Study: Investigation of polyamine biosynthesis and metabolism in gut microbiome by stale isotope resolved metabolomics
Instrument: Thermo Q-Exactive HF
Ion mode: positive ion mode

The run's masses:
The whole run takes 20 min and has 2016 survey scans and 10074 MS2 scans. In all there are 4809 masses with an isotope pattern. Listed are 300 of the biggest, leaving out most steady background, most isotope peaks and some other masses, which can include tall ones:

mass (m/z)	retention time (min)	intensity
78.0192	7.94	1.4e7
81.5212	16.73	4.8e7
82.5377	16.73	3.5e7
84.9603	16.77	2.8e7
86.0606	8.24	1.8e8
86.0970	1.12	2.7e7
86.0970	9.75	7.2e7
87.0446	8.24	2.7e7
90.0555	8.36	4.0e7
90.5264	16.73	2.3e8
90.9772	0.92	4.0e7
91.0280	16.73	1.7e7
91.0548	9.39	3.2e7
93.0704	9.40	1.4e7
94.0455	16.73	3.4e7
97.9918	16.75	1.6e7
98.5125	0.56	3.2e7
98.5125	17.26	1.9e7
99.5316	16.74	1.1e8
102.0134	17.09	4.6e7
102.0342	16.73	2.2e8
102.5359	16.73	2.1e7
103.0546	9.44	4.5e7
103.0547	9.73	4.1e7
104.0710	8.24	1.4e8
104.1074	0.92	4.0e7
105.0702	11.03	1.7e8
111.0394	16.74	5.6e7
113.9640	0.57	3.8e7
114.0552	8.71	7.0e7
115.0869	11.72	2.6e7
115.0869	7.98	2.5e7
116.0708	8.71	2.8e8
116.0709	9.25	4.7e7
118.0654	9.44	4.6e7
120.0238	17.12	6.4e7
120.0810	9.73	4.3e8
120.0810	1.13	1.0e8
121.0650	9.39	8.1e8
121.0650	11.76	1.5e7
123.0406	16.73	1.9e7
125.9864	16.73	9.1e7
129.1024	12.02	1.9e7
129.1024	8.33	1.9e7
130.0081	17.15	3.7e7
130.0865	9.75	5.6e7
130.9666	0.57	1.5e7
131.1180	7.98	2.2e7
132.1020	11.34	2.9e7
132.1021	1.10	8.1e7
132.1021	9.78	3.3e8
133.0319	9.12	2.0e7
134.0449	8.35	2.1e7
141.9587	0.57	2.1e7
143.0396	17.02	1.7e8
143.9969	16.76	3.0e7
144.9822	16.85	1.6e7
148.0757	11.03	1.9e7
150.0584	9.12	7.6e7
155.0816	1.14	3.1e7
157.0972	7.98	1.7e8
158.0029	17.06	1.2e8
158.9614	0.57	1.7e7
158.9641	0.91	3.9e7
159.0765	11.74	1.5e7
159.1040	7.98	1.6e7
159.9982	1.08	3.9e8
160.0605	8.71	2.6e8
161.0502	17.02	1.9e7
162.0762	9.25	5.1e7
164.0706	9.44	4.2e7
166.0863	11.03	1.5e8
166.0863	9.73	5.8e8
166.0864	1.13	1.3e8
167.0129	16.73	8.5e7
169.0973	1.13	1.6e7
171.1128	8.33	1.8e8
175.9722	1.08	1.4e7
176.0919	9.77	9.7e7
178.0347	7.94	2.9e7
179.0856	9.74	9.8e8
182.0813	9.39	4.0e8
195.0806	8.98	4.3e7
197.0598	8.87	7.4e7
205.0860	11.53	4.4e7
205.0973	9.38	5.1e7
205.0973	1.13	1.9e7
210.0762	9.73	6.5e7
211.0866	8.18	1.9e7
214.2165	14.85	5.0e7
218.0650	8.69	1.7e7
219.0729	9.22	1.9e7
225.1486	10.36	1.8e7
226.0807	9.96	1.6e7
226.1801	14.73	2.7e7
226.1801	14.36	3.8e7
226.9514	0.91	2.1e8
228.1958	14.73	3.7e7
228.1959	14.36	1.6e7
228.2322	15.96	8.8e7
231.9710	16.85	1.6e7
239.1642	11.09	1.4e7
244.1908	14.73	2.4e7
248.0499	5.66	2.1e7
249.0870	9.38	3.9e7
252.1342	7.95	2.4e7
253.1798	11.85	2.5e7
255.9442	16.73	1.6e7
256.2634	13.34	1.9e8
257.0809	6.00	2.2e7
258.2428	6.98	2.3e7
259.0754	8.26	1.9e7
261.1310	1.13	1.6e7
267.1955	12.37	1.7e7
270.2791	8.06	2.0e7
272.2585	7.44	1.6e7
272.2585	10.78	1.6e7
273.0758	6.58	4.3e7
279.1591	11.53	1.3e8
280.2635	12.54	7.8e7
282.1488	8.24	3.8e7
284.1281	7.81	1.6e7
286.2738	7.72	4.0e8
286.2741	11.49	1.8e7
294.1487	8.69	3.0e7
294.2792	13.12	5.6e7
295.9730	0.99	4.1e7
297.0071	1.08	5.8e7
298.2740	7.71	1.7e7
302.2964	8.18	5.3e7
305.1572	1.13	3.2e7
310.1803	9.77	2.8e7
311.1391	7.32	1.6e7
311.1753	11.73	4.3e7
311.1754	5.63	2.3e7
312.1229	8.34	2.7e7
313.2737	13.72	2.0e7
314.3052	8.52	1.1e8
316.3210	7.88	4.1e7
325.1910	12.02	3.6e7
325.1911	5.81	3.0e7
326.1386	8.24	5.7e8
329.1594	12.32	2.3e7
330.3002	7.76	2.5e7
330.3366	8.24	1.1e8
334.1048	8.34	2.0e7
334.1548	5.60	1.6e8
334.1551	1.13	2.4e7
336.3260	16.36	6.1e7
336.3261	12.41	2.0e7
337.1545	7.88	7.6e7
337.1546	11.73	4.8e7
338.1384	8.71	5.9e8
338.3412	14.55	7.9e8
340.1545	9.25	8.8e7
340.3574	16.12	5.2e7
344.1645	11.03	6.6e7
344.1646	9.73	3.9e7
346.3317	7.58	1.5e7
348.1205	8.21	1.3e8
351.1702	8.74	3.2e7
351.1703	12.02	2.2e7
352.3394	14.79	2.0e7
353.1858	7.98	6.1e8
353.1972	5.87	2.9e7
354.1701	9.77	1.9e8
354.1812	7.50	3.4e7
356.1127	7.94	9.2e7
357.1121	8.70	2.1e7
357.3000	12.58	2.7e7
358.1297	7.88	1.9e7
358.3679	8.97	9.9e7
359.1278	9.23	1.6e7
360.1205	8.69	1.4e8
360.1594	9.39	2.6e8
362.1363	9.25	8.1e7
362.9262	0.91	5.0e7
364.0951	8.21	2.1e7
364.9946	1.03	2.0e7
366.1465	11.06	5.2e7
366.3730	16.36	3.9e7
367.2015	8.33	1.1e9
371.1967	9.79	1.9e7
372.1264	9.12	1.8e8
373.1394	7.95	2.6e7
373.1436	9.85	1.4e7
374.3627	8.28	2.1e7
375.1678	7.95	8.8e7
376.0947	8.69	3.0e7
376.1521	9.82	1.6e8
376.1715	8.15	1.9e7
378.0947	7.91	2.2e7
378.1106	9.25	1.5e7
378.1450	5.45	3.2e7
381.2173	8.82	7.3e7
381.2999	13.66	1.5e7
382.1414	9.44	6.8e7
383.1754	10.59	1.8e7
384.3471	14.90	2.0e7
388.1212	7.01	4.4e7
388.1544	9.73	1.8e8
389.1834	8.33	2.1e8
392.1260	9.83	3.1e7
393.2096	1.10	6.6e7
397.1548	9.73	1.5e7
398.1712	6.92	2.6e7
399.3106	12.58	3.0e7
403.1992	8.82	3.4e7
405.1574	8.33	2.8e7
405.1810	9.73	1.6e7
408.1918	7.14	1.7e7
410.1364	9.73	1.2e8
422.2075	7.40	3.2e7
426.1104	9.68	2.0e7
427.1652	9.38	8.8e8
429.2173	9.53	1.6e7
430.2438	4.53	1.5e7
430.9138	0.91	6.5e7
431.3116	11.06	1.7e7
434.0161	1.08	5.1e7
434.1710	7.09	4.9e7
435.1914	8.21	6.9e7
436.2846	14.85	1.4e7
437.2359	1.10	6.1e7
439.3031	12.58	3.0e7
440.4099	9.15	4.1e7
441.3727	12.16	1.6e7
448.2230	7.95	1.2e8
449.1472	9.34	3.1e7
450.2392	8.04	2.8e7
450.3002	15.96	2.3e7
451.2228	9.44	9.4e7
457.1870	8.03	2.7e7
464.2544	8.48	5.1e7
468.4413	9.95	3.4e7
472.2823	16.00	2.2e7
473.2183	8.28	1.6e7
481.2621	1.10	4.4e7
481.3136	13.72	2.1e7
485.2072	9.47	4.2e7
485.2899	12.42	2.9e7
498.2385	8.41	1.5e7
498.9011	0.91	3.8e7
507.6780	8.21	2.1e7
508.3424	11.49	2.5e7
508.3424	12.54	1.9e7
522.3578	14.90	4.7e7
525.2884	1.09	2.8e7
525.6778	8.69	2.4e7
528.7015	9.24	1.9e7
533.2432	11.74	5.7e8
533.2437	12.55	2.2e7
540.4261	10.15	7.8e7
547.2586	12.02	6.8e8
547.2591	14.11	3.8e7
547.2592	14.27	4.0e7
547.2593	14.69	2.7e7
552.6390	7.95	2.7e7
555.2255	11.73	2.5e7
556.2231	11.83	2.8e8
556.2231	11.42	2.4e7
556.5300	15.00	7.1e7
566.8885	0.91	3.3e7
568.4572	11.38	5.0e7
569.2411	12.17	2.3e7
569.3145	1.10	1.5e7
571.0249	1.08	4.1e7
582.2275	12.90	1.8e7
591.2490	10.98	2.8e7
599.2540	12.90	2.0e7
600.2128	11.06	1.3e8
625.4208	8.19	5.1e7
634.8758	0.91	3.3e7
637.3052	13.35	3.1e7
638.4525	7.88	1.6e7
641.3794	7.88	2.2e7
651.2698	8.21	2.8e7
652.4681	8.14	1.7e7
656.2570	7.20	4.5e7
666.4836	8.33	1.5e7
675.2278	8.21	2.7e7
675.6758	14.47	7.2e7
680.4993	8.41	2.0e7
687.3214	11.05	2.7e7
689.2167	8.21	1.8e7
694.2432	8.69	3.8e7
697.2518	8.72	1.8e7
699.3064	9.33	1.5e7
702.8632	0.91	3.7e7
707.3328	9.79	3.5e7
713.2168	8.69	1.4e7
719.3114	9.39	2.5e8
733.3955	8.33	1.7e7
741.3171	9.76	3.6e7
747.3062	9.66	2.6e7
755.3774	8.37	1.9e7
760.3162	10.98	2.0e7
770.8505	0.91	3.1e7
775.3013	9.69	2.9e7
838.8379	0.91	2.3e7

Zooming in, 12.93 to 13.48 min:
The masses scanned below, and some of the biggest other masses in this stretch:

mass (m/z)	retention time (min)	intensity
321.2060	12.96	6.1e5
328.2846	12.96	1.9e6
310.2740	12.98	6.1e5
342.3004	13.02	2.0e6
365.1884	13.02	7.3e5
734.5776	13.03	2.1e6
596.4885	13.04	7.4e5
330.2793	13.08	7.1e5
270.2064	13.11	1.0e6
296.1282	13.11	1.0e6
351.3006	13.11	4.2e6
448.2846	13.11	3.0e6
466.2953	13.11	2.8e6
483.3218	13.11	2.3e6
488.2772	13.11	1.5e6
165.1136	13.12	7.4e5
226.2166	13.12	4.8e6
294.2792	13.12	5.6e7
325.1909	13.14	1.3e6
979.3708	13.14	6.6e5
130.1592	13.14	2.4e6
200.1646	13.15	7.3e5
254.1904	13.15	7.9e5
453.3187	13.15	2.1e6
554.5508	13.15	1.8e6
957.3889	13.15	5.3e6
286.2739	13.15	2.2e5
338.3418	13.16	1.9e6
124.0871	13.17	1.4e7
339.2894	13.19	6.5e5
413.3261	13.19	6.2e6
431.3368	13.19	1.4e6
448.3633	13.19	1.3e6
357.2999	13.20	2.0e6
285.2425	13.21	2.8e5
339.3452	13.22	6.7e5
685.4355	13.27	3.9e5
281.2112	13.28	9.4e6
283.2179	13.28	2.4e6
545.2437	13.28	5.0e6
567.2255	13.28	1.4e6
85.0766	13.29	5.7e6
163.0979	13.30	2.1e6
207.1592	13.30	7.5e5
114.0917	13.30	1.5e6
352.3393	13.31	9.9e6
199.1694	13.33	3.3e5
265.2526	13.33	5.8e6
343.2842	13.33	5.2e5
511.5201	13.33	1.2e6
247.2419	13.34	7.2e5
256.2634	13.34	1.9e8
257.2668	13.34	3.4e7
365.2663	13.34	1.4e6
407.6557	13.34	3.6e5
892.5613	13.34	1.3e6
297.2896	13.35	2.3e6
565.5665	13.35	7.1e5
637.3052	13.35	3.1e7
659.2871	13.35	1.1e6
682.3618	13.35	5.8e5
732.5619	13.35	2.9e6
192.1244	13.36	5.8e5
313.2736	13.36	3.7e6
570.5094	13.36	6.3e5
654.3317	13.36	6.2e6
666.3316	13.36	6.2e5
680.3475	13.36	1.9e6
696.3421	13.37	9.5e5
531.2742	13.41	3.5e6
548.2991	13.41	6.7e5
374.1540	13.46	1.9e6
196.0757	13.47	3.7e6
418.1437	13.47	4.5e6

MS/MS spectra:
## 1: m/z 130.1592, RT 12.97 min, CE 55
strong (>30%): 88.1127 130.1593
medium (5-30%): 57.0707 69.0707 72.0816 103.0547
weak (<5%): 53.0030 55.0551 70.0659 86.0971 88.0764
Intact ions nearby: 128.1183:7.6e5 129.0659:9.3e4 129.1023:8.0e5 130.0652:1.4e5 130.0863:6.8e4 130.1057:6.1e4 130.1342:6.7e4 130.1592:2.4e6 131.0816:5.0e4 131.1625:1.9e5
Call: The ion is C8H20N+. Estimated probability 1.00. Likely class: Organonitrogen compounds.
Annotated peaks:
- 130.1593 precursor
- 88.1127 C5H14N+
- 86.0971 C5H12N+
- 72.0816 C4H10N+
- 69.0707 C5H9+
- 57.0707 C4H9+

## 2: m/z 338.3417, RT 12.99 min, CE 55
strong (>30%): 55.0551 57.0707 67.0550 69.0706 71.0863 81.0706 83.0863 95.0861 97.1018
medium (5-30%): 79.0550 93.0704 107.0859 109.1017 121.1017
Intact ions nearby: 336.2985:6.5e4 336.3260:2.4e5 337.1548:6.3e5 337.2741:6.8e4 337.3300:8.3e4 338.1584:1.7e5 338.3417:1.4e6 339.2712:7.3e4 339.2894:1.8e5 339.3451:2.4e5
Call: FA 22:1 amide, C22H43NO, [M+H]+ (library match). The chain is known only by its carbons and double bonds.
Annotated peaks:
- 121.1017 C9H13+
- 109.1017 C8H13+
- 107.0859 C8H11+
- 97.1018 C7H13+
- 95.0861 C7H11+
- 93.0704 C7H9+
- 83.0863 C6H11+
- 81.0706 C6H9+
- 71.0863 C5H11+
- 69.0706 C5H9+
- 67.0550 C5H7+
- 57.0707 C4H9+
- 55.0551 C4H7+

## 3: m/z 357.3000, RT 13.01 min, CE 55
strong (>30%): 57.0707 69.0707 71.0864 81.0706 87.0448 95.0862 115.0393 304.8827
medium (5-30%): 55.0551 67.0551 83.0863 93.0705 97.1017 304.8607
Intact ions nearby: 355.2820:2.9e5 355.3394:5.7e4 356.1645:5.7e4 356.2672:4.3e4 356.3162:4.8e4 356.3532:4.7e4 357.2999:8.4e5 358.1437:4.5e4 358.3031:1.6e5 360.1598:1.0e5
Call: Likely formula C21H40O4 ([M+H]+, ion C21H41O4+). Estimated probability 0.96.
Annotated peaks:
- 115.0393 C5H7O3+
- 97.1017 C7H13+
- 95.0862 C7H11+
- 93.0705 C7H9+
- 87.0448 C4H7O2+
- 83.0863 C6H11+
- 81.0706 C6H9+
- 71.0864 C5H11+
- 69.0707 C5H9+
- 67.0551 C5H7+
- 57.0707 C4H9+
- 55.0551 C4H7+

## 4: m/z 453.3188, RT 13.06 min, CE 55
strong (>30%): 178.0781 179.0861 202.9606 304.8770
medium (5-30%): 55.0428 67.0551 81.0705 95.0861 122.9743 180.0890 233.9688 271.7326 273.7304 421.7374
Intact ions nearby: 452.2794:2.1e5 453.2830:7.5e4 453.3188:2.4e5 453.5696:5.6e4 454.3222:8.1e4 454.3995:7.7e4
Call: Ion formula probably C24H46NaO6+. Another ion of the same compound would help confirm this.

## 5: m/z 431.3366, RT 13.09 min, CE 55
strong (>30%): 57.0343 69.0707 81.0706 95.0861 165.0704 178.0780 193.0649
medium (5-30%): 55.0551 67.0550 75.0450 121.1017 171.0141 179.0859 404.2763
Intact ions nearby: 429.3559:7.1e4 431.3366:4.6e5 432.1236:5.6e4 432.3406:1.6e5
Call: Appears at about the same time as scan 4, and together they fit one molecule, C24H46O6, as [M+Na]+ there and [M+H]+ here. That would make the ion C24H47O6+.

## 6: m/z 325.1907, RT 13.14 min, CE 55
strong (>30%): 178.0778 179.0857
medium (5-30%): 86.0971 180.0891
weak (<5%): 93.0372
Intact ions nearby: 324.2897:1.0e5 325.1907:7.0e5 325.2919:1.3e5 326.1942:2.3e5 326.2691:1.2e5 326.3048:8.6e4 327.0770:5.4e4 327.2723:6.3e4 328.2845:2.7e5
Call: The ion is C20H25N2O2+. Estimated probability 1.00. Likely class: Fluorenes.
Annotated peaks:
- 179.0857 C14H11+
- 178.0778 C14H10+•
- 86.0971 C5H12N+

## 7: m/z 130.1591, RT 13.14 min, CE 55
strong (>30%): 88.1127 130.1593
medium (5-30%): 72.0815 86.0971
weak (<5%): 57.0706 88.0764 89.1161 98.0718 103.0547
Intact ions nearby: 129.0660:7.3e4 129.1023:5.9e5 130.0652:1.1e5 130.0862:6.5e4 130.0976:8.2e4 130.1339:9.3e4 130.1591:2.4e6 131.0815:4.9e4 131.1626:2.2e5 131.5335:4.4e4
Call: The ion is C8H20N+. Estimated probability 1.00.
Annotated peaks:
- 130.1593 precursor
- 88.1127 C5H14N+
- 86.0971 C5H12N+
- 72.0815 C4H10N+

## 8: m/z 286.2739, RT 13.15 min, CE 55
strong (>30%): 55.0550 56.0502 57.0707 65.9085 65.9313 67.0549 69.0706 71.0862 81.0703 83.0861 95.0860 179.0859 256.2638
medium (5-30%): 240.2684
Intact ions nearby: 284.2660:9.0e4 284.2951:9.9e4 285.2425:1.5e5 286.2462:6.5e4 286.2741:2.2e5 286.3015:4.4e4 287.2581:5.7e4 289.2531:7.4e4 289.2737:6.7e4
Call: The ion is C17H36NO2+. Estimated probability 0.98.
Annotated peaks:
- 256.2638 C16H34NO+
- 95.0860 C7H11+
- 83.0861 C6H11+
- 81.0703 C6H9+
- 71.0862 C5H11+
- 69.0706 C5H9+
- 67.0549 C5H7+
- 57.0707 C4H9+
- 56.0502 C3H6N+
- 55.0550 C4H7+

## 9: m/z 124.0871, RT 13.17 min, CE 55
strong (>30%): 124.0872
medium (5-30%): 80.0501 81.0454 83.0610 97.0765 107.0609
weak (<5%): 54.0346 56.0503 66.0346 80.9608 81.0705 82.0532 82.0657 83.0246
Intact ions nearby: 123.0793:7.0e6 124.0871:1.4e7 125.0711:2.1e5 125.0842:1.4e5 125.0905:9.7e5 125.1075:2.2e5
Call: The ion is C6H10N3+. Estimated probability 1.00.
Annotated peaks:
- 124.0872 precursor
- 107.0609 C6H7N2+
- 97.0765 C5H9N2+
- 83.0610 C4H7N2+
- 82.0657 C5H8N+
- 81.0454 C4H5N2+
- 80.0501 C5H6N+
- 66.0346 C4H4N+
- 56.0503 C3H6N+
- 54.0346 C3H4N+

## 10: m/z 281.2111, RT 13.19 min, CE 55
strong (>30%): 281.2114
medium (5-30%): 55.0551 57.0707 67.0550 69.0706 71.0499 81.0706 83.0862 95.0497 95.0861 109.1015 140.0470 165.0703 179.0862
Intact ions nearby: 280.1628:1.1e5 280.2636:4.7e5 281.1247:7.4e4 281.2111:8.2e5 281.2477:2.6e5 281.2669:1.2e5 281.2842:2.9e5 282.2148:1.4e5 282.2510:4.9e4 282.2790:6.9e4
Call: Likely formula C17H28O3 ([M+H]+, ion C17H29O3+). Estimated probability 0.98.
Annotated peaks:
- 281.2114 precursor
- 140.0470 C7H8O3+•
- 109.1015 C8H13+
- 95.0861 C7H11+
- 95.0497 C6H7O+
- 83.0862 C6H11+
- 81.0706 C6H9+
- 71.0499 C4H7O+
- 69.0706 C5H9+
- 67.0550 C5H7+
- 57.0707 C4H9+
- 55.0551 C4H7+

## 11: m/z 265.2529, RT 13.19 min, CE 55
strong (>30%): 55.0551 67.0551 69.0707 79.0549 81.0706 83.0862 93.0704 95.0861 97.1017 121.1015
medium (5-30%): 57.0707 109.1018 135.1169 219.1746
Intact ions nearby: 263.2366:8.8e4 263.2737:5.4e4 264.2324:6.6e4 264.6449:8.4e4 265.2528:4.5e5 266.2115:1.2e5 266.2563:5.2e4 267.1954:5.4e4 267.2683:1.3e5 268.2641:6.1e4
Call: Likely formula C18H34O2 ([M+H-H2O]+, ion C18H33O+). Estimated probability 0.88.
Annotated peaks:
- 135.1169 C10H15+
- 121.1015 C9H13+
- 109.1018 C8H13+
- 97.1017 C7H13+
- 95.0861 C7H11+
- 93.0704 C7H9+
- 83.0862 C6H11+
- 81.0706 C6H9+
- 79.0549 C6H7+
- 69.0707 C5H9+
- 67.0551 C5H7+
- 57.0707 C4H9+
- 55.0551 C4H7+

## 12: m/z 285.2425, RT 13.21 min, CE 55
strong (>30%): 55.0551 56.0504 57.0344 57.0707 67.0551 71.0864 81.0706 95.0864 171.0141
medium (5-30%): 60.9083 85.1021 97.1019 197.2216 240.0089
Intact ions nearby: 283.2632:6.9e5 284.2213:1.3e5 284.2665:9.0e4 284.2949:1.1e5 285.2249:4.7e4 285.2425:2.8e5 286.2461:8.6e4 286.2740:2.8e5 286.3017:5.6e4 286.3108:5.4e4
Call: Likely formula C17H32O3 ([M+H]+, ion C17H33O3+). Estimated probability 0.81.
Annotated peaks:
- 97.1019 C7H13+
- 95.0864 C7H11+
- 85.1021 C6H13+
- 81.0706 C6H9+
- 71.0864 C5H11+
- 67.0551 C5H7+
- 57.0707 C4H9+
- 57.0344 C3H5O+
- 55.0551 C4H7+

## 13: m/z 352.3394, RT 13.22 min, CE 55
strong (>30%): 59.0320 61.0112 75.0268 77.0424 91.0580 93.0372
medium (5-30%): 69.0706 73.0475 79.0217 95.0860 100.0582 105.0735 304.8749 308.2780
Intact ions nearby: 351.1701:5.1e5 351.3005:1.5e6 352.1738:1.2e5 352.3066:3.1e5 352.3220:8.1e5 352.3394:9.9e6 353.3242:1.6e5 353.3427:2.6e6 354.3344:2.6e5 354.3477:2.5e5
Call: By mass alone: 95.0860 C7H11+, 69.0706 C5H9+.

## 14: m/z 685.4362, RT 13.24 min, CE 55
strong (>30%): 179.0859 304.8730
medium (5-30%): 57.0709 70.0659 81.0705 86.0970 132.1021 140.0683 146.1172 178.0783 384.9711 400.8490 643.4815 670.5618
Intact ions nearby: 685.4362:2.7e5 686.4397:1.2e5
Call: By mass alone: 132.1021 C6H14NO2+, 86.0970 C5H12N+, 81.0705 C6H9+, 70.0659 C4H8N+. Commonly read as 70.0659 (proline immonium), though other structures fit.

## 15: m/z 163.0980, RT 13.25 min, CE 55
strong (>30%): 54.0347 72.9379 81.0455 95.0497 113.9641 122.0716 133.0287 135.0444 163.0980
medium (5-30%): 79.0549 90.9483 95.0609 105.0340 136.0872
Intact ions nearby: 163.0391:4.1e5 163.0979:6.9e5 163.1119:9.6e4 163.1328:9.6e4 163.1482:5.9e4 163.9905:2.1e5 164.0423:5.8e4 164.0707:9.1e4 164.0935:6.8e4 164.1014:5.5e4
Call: The ion is C8H11N4+. Estimated probability 0.99.
Annotated peaks:
- 163.0980 precursor
- 136.0872 C7H10N3+
- 122.0716 C6H8N3+
- 95.0609 C5H7N2+
- 81.0455 C4H5N2+
- 79.0549 C6H7+
- 54.0347 C3H4N+

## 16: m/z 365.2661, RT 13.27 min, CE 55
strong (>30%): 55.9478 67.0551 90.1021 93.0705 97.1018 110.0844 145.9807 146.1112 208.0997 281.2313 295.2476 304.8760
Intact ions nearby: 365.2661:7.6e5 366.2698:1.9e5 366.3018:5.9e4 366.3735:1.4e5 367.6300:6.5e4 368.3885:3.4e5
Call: Ion formula probably C20H38NaO4+. Another ion of the same compound would help confirm this. Some main peaks are unassigned, so the spectrum may be mixed.

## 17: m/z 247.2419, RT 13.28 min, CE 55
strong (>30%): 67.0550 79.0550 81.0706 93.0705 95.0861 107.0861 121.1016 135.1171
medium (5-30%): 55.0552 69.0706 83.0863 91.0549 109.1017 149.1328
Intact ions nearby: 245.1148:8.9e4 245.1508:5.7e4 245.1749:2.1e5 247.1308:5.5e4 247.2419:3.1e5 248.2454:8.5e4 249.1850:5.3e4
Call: Elutes with scan 11, and together they fit one molecule, C18H34O2, as [M+H-H2O]+ there and [M+H-2H2O]+ here. So this ion is probably C18H31+.
Annotated peaks:
- 149.1328 C11H17+
- 135.1171 C10H15+
- 121.1016 C9H13+
- 109.1017 C8H13+
- 107.0861 C8H11+
- 95.0861 C7H11+
- 93.0705 C7H9+
- 91.0549 C7H7+
- 83.0863 C6H11+
- 81.0706 C6H9+
- 79.0550 C6H7+
- 69.0706 C5H9+
- 67.0550 C5H7+
- 55.0552 C4H7+

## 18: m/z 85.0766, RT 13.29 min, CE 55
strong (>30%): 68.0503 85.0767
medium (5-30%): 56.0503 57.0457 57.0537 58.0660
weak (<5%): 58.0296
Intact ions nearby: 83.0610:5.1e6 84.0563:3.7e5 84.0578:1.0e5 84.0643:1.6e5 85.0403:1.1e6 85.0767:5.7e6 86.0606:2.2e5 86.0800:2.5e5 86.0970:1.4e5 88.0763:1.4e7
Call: Likely formula C4H8N2 ([M+H]+, ion C4H9N2+). Estimated probability 0.84.
Annotated peaks:
- 85.0767 precursor
- 68.0503 C4H6N+
- 58.0660 C3H8N+
- 57.0457 C2H5N2+
- 56.0503 C3H6N+

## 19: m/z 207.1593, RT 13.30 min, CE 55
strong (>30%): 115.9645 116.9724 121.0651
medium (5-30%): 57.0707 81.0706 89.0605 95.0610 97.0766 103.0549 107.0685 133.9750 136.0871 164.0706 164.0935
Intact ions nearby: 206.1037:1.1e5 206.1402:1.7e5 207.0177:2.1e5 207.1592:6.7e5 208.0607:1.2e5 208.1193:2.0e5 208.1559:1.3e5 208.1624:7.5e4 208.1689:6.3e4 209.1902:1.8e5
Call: Ion formula probably C10H23O4+. The call may need more than this one scan. Some main peaks are unassigned, so the spectrum may be mixed.

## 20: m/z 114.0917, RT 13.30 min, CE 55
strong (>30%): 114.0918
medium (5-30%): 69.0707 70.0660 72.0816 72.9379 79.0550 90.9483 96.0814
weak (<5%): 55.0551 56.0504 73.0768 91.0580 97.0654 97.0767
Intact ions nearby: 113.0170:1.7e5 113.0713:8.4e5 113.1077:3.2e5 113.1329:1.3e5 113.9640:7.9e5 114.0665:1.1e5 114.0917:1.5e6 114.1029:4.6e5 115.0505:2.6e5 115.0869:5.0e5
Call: The ion is C6H12NO+. Estimated probability 1.00.
Annotated peaks:
- 114.0918 precursor
- 97.0654 C6H9O+
- 96.0814 C6H10N+
- 79.0550 C6H7+
- 72.0816 C4H10N+
- 70.0660 C4H8N+
- 69.0707 C5H9+
- 56.0504 C3H6N+
- 55.0551 C4H7+

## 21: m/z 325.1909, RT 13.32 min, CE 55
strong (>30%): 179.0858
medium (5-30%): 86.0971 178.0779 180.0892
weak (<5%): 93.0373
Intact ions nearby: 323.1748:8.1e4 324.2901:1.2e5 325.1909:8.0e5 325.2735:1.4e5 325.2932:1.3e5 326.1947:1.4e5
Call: The ion is C20H25N2O2+. Estimated probability 1.00.
Annotated peaks:
- 179.0858 C14H11+
- 178.0779 C14H10+•
- 86.0971 C5H12N+

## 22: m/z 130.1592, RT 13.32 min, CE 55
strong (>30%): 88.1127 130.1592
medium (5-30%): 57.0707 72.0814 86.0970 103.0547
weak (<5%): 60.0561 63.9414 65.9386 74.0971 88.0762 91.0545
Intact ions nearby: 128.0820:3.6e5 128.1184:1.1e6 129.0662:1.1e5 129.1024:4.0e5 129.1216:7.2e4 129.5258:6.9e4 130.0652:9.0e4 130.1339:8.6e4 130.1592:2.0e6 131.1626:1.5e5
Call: The ion is C8H20N+. Possibly formed in the source. Estimated probability 1.00.
Annotated peaks:
- 130.1592 precursor
- 88.1127 C5H14N+
- 86.0970 C5H12N+
- 72.0814 C4H10N+
- 57.0707 C4H9+

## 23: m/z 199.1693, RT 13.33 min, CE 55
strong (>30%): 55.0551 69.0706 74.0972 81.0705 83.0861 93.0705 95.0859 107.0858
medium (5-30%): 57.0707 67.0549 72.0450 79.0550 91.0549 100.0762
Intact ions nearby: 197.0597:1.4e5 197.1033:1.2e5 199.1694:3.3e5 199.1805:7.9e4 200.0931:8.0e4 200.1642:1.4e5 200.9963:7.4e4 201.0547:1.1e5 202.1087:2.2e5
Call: Likely formula C12H22O2 ([M+H]+, ion C12H23O2+). Estimated probability 0.80.
Annotated peaks:
- 107.0858 C8H11+
- 95.0859 C7H11+
- 93.0705 C7H9+
- 91.0549 C7H7+
- 83.0861 C6H11+
- 81.0705 C6H9+
- 79.0550 C6H7+
- 69.0706 C5H9+
- 67.0549 C5H7+
- 57.0707 C4H9+
- 55.0551 C4H7+

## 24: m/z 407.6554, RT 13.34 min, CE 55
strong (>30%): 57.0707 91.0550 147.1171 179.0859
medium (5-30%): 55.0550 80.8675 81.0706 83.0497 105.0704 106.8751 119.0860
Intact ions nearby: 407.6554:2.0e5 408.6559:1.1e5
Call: By mass alone: 147.1171 C11H15+, 119.0860 C9H11+, 105.0704 C8H9+, 91.0550 C7H7+, 83.0497 C5H7O+, 81.0706 C6H9+, 55.0550 C4H7+. Commonly read as 91.0550 (benzyl or tropylium), though other structures fit.

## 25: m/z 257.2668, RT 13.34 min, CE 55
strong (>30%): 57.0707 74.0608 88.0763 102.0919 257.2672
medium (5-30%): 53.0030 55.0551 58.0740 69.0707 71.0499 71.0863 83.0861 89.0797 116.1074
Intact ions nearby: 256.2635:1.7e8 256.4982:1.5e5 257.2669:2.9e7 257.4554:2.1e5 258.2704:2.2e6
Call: Likely Palmitamide, CCCCCCCCCCCCCCCC(N)=O or a close isomer (C16H33NO, [M+H]+). What was isolated is the M+1 isotope of that ion. Estimated probability 0.82.

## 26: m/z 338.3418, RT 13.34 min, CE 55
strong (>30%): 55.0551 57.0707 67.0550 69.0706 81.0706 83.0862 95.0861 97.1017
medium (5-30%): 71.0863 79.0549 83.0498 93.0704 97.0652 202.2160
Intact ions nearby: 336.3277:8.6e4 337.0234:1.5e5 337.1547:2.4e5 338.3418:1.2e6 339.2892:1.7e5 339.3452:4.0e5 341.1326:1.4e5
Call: A weak lead: FA 22:1 amide, C22H43NO, [M+H]+. Estimated probability 0.55.
Annotated peaks:
- 97.1017 C7H13+
- 97.0652 C6H9O+
- 95.0861 C7H11+
- 93.0704 C7H9+
- 83.0862 C6H11+
- 83.0498 C5H7O+
- 81.0706 C6H9+
- 79.0549 C6H7+
- 71.0863 C5H11+
- 69.0706 C5H9+
- 67.0550 C5H7+
- 57.0707 C4H9+
- 55.0551 C4H7+

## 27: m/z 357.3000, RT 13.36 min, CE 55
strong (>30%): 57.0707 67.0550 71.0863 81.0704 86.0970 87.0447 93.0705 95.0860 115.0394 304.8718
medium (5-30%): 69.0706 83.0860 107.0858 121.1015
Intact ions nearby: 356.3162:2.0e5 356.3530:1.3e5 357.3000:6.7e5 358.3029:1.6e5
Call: By mass alone: 121.1015 C9H13+, 115.0394 C5H7O3+, 107.0858 C8H11+, 95.0860 C7H11+, 93.0705 C7H9+, 87.0447 C4H7O2+, 86.0970 C5H12N+, 83.0860 C6H11+, 81.0704 C6H9+, 71.0863 C5H11+, 69.0706 C5H9+, 67.0550 C5H7+. Commonly read as 86.0970 (leucine or isoleucine immonium), though other structures fit.

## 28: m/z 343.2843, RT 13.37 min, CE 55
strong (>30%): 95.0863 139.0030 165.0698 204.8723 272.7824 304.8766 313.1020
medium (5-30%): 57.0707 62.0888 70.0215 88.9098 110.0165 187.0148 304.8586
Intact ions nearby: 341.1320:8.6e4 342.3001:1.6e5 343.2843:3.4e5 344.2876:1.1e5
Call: Ion formula probably C20H39O4+. A better scan would help confirm this. Some main peaks are unassigned, so the spectrum may be mixed.

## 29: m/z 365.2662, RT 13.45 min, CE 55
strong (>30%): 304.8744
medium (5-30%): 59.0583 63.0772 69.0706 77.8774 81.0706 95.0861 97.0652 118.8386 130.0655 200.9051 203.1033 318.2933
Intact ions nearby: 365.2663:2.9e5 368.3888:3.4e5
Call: Ion formula probably C20H38NaO4+. Another ion of the same compound would help confirm this. Some main peaks are unassigned, so the spectrum may be mixed.

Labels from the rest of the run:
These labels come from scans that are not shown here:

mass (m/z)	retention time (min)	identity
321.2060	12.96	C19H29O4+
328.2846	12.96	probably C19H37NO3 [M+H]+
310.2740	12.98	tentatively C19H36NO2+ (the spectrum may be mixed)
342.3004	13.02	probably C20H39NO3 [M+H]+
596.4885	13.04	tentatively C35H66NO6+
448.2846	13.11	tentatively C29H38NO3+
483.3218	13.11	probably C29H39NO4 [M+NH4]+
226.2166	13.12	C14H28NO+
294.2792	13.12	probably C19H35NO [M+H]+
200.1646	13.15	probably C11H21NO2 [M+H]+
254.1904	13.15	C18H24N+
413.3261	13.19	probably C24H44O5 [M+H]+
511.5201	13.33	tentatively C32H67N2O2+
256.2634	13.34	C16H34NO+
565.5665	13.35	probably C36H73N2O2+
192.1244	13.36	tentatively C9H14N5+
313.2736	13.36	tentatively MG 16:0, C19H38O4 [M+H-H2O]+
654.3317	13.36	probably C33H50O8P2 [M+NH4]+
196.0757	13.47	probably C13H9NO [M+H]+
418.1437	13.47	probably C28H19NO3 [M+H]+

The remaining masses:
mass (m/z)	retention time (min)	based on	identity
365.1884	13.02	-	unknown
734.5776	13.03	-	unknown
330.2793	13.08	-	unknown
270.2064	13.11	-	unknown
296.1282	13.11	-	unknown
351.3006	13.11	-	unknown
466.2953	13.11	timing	probably [M+H]+ of the molecule that gives 483.3218 (C29H39NO4)
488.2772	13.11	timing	probably [M+Na]+ of the molecule that gives 483.3218 (C29H39NO4)
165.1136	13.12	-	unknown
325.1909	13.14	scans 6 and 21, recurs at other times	C20H25N2O2+ (perhaps background, or a peak's tail)
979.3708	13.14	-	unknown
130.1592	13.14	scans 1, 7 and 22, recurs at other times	C8H20N+ (perhaps background, or a peak's tail)
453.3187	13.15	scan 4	tentatively C24H46NaO6+, which with 431.3368 and 448.3633 fits [M+Na]+ of C24H46O6
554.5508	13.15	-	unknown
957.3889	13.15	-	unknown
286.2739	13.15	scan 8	C17H36NO2+
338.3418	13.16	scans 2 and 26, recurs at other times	putatively FA 22:1 amide, C22H43NO [M+H]+, usually a lab contaminant (perhaps background, or a peak's tail)
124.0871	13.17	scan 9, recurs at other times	C6H10N3+ (perhaps background, or a peak's tail)
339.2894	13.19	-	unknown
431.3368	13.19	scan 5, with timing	probably [M+H]+ of the molecule that gives 453.3187 (tentatively C24H46O6)
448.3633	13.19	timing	probably [M+NH4]+ of the molecule that gives 453.3187 (tentatively C24H46O6)
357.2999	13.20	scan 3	probably C21H40O4 [M+H]+
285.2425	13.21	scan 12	probably C17H32O3 [M+H]+
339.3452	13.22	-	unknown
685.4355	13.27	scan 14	unknown
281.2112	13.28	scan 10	probably C17H28O3 [M+H]+
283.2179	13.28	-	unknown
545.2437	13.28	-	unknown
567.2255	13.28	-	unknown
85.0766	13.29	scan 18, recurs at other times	probably C4H8N2 [M+H]+ (perhaps background, or a peak's tail)
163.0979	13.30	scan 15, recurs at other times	C8H11N4+ (perhaps background, or a peak's tail)
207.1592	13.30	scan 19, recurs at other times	tentatively C10H23O4+ (the spectrum may be mixed) (perhaps background, or a peak's tail)
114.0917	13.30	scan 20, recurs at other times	C6H12NO+ (perhaps background, or a peak's tail)
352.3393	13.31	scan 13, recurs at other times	unknown (perhaps background, or a peak's tail)
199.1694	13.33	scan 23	probably C12H22O2 [M+H]+
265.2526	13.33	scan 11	probably C18H34O2 [M+H-H2O]+
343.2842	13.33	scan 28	tentatively C20H39O4+ (the spectrum may be mixed)
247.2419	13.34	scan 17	C18H31+
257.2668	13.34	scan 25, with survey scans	probably an isotope peak of 256.2634
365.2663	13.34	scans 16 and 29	tentatively C20H38NaO4+ (the spectrum may be mixed)
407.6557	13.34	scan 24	unknown
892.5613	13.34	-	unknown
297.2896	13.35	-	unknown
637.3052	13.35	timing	probably [M+H]+ of the molecule that gives 654.3317 (C33H50O8P2)
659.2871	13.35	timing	probably [M+Na]+ of the molecule that gives 654.3317 (C33H50O8P2)
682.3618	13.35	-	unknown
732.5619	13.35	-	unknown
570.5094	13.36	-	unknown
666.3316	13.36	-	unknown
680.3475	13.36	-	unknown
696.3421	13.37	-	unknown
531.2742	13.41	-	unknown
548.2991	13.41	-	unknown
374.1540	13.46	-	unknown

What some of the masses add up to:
- At 13.11 min, 3 masses probably come from one molecule, C29H39NO4: 483.3218 [M+NH4]+, 466.2953 [M+H]+ and 488.2772 [M+Na]+.
- At 13.15 min, 3 masses probably come from one molecule, C24H46O6: 453.3187 [M+Na]+, 431.3368 [M+H]+ and 448.3633 [M+NH4]+.
- At 13.36 min, 3 masses probably come from one molecule, C33H50O8P2: 654.3317 [M+NH4]+, 637.3052 [M+H]+ and 659.2871 [M+Na]+.